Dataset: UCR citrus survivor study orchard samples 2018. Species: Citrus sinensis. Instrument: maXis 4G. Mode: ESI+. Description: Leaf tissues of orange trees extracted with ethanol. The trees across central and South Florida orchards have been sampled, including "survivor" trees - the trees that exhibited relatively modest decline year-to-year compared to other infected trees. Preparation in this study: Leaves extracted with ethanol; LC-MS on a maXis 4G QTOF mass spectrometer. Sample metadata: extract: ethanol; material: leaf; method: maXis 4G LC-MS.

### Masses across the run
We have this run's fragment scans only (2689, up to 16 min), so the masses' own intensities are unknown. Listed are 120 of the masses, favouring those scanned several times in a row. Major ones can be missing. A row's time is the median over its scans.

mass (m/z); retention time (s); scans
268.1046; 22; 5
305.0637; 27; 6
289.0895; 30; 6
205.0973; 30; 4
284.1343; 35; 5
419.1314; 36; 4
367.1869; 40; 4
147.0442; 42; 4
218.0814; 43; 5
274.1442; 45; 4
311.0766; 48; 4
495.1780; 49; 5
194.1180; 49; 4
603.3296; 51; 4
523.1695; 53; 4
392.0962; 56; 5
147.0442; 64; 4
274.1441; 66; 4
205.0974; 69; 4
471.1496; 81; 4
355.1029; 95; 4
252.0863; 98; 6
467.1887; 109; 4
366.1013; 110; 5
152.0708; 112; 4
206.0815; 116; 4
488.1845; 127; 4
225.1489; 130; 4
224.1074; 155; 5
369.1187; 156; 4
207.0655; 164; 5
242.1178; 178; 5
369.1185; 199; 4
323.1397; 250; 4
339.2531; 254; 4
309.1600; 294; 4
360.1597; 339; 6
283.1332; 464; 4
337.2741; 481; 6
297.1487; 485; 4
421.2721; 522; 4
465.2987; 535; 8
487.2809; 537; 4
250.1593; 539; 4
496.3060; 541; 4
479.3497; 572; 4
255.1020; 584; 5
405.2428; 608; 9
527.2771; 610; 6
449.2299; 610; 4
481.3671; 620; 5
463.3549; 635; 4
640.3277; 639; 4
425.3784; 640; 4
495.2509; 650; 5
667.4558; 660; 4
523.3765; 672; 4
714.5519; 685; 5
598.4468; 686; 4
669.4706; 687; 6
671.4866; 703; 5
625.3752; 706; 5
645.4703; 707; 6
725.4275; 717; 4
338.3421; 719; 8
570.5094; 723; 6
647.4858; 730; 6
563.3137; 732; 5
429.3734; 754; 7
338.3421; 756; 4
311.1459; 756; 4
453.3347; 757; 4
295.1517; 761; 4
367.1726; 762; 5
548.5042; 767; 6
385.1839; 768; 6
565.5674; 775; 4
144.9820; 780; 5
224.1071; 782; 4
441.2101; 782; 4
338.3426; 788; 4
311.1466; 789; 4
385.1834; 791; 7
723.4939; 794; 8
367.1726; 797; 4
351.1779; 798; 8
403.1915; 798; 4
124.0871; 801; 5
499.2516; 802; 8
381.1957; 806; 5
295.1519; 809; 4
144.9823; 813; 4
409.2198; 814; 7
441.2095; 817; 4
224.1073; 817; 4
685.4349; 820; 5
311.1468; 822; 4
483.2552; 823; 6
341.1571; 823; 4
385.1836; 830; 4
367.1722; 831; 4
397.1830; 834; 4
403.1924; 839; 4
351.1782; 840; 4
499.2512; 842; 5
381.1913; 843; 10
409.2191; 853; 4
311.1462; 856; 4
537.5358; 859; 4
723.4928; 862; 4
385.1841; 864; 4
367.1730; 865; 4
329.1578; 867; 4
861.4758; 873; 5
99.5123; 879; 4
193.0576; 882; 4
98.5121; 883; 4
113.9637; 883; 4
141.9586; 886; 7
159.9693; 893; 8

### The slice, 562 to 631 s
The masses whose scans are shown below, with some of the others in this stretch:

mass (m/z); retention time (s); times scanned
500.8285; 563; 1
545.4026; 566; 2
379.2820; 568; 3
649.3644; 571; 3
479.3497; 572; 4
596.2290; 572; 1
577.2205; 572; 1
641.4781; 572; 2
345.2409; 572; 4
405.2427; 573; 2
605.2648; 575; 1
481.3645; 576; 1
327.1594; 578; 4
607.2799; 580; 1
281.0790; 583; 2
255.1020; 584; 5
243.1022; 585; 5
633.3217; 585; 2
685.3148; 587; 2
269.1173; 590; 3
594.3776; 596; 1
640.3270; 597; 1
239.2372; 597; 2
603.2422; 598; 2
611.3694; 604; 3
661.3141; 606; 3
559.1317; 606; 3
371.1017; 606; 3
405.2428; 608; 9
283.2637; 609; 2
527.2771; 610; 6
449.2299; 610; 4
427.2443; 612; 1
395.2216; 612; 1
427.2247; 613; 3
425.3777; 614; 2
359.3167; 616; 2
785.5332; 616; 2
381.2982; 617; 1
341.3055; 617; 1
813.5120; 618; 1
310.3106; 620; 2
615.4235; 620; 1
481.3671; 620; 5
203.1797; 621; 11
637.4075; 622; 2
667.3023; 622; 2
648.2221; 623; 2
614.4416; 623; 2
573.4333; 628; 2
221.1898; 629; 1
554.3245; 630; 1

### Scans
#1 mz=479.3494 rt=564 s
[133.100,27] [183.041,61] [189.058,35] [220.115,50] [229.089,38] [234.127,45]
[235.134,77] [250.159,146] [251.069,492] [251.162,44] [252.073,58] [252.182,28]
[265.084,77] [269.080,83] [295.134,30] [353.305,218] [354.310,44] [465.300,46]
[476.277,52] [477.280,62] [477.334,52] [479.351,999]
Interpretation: Best ion formula, uncertain: C30H48NaO3+. A better scan would help confirm this.

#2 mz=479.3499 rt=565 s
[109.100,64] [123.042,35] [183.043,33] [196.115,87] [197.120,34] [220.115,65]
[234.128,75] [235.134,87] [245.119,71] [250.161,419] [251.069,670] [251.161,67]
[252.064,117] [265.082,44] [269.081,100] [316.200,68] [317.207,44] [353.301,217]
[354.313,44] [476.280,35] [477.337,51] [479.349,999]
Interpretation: Best ion formula, uncertain: C30H48NaO3+. A better scan would help confirm this.

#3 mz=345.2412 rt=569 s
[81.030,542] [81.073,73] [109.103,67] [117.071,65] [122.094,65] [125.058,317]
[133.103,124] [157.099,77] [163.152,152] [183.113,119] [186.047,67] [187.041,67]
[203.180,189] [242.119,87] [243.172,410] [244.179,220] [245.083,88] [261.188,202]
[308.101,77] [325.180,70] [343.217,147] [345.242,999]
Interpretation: Best ion formula, uncertain: C20H34NaO3+. A better scan would help confirm this.

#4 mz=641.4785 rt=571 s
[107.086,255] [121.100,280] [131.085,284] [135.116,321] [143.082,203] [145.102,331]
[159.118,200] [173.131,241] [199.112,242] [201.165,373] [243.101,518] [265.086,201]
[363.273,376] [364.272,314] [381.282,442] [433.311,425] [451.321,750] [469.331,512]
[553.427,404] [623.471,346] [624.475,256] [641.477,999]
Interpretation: Composition C40H65O6+; not identified further. (p = 0.98).
Structure candidates for C40H64O6 [M+H]+, most likely first: 0.14 CCCCCCCCCC(=O)OCCCC1C(=C(C)C=O)CCC(C)(O)C12CCC(C(=CC=CC(C)=CCC=C(C)C)CO)C2O; 0.86 not listed

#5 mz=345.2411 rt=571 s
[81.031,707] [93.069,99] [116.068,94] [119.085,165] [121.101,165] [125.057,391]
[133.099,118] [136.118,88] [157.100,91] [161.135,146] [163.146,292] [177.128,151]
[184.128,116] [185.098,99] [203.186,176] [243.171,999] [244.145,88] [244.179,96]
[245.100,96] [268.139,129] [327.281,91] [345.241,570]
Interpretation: Best ion formula, uncertain: C20H34NaO3+. A better scan would help confirm this. (p = 0.82)

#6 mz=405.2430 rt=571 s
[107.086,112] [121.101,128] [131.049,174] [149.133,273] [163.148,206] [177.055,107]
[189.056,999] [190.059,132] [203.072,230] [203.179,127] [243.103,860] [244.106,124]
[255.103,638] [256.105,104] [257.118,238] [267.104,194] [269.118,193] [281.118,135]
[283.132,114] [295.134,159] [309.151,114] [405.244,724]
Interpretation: By mass alone: 163.148 C12H19+, 149.133 C11H17+, 121.101 C9H13+, 107.086 C8H11+.

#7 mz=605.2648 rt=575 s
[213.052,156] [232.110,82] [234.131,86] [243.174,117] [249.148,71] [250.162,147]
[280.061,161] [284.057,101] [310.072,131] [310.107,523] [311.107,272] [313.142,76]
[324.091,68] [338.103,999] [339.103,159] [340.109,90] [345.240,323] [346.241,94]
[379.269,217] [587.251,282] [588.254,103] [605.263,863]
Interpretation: Assigned ions: 587.251 C30H32FN8O4+, 250.162 C7H20N7O3+, 213.052 C9H5N6O+. Level 4: C30H33FN8O5 | [M+H]+.

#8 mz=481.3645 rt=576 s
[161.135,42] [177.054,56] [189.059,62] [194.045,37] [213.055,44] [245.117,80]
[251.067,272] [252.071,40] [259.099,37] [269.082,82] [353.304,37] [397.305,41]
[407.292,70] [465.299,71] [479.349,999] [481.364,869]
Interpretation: Tentative formulas, best first: C27H49N2O5+, score 0.63. Under C27H49N2O5+: peaks explained: 407.292 C23H39N2O4+, 397.305 C22H41N2O4+, 245.117 C15H17O3+, 213.055 C13H9O3+.

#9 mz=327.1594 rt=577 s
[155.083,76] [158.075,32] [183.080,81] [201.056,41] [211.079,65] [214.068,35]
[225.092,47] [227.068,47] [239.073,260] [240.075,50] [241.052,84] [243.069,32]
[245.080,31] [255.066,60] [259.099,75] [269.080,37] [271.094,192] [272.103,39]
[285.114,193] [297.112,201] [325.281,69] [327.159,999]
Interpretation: Composition C20H23O4+; not identified further. A better scan would help confirm this.

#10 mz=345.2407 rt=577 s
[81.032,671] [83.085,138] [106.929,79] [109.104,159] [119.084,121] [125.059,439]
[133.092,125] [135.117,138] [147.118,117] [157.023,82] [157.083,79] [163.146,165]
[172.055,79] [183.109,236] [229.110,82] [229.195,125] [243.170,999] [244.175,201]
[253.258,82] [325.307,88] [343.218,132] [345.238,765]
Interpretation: By mass alone: 147.118 C11H15+, 135.117 C10H15+, 83.085 C6H11+.

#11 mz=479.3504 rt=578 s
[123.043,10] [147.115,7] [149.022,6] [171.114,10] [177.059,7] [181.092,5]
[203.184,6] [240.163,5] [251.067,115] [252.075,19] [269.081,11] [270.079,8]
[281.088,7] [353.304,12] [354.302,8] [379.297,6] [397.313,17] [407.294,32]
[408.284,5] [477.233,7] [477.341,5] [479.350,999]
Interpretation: Best ion formula, uncertain: C30H48NaO3+. A better scan would help confirm this.

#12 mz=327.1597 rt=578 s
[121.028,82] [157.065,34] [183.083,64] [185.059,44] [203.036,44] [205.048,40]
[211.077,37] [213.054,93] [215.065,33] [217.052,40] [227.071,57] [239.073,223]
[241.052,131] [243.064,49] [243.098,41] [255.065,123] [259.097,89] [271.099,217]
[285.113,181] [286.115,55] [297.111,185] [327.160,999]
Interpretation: Precursor loses C3H6 to 285.113, C5H8 to 259.097. Composition C20H23O4+; not identified further. A better scan would help confirm this.

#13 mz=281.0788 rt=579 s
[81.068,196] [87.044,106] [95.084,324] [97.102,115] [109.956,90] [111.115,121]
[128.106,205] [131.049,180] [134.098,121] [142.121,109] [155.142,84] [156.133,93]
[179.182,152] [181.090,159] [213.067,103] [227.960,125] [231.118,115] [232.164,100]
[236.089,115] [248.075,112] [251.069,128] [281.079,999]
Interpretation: Precursor loses CH2O to 251.069. Best ion formula, uncertain: C15H14NaO4+.

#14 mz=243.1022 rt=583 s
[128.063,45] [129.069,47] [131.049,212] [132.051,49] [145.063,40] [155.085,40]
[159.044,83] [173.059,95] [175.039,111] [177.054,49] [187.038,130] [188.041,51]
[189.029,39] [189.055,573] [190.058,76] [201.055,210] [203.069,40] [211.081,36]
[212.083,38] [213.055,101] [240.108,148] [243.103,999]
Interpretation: Peaks explained: 189.055 C11H9O3+, 131.049 C9H7O+. Composition C15H15O3+; not identified further. (p = 1.00) Class: Coumarins and derivatives.

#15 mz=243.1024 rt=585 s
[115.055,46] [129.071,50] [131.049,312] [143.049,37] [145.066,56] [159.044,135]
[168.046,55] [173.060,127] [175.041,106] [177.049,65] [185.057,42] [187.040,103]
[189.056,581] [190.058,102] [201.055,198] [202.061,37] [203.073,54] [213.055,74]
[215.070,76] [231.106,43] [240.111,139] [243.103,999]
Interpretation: Assigned ions: 201.055 C12H9O3+, 189.056 C11H9O3+, 131.049 C9H7O+. Composition C15H15O3+; not identified further. (p = 1.00) Class: Coumarins and derivatives.

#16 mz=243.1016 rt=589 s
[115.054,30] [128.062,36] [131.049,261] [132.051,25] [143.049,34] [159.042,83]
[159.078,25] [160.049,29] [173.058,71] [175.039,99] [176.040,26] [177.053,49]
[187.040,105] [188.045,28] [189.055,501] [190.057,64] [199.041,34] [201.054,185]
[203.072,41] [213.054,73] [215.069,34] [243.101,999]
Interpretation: Composition C15H15O3+; not identified further. (p = 1.00) Class: Coumarins and derivatives.

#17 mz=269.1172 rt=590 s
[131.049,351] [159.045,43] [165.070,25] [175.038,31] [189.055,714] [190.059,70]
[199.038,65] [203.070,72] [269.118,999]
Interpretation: Composition C17H17O3+; not identified further. (p = 0.98) Class: Coumarins and derivatives.

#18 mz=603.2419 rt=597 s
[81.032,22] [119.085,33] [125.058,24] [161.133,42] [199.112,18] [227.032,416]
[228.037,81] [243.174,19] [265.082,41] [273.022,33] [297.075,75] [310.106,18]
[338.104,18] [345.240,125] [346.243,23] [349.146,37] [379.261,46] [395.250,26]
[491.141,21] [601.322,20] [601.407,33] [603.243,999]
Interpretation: By mass alone: 161.133 C12H17+, 119.085 C9H11+.

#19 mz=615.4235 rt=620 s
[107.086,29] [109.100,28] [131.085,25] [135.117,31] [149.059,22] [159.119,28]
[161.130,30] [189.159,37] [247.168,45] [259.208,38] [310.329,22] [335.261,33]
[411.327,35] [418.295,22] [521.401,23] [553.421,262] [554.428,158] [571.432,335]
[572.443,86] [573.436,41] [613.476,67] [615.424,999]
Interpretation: Precursor loses CO2 to 571.432. Best ion formula, uncertain: C35H60NaO7+. (p = 0.63)

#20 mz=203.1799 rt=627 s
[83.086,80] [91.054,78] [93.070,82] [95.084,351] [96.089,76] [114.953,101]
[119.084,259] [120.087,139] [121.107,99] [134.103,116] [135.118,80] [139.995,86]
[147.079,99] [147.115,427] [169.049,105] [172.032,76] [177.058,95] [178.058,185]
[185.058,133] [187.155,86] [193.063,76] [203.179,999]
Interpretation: Precursor loses C5H8 to 135.118. Assigned ions: 93.070 C7H9+, 83.086 C6H11+. Best ion formula, uncertain: C15H23+.

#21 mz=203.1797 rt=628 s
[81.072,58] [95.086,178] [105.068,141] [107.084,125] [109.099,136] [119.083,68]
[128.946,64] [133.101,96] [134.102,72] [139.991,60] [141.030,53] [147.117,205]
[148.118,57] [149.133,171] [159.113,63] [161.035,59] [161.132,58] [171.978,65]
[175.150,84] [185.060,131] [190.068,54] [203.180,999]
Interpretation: Precursor loses C3H6 to 161.132, C4H8 to 147.117. Fragments: 149.133 C11H17+, 147.117 C11H15+, 95.086 C7H11+. Composition C15H23+; not identified further.

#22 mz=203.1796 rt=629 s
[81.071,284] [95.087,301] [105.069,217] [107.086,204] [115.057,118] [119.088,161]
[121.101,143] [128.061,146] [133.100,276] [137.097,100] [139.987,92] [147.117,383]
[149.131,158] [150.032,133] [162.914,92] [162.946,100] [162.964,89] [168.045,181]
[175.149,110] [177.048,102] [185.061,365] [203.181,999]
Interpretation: Precursor loses C2H4 to 175.149, C4H8 to 147.117. Composition C15H23+; not identified further.

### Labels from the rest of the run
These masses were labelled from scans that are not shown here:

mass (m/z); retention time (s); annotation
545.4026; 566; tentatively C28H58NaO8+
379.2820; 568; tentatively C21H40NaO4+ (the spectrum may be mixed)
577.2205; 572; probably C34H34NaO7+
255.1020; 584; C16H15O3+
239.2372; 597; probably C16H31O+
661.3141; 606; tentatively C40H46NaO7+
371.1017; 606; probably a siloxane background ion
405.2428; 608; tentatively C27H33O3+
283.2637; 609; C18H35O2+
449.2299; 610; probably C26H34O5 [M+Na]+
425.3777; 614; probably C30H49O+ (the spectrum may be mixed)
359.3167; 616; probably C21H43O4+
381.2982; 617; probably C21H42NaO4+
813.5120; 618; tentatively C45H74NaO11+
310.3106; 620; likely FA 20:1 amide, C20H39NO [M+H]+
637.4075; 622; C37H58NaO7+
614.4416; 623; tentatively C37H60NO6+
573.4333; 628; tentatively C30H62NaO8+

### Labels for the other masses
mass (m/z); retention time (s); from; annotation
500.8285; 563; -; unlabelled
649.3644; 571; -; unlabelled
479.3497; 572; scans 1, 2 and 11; tentatively C30H48NaO3+
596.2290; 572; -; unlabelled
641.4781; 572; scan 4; C40H65O6+
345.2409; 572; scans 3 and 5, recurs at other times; tentatively C20H34NaO3+ (perhaps background, or a peak's tail)
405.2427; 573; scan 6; unlabelled
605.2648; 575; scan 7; probably C30H33FN8O5 [M+H]+
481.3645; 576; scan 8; unlabelled
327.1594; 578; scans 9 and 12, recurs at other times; probably C20H23O4+ (perhaps background, or a peak's tail)
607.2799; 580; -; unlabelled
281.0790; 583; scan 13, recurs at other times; tentatively C15H14NaO4+ (perhaps background, or a peak's tail)
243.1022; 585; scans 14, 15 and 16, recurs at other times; C15H15O3+ (perhaps background, or a peak's tail)
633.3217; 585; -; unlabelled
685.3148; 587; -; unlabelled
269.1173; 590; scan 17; C17H17O3+
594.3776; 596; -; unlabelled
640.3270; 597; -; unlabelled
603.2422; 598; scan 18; unlabelled
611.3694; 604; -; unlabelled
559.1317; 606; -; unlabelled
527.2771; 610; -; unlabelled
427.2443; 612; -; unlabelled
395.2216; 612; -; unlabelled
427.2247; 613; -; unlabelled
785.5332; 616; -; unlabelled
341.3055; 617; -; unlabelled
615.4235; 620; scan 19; tentatively C35H60NaO7+
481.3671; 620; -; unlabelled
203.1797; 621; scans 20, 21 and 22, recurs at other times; tentatively C15H23+ (perhaps background, or a peak's tail)
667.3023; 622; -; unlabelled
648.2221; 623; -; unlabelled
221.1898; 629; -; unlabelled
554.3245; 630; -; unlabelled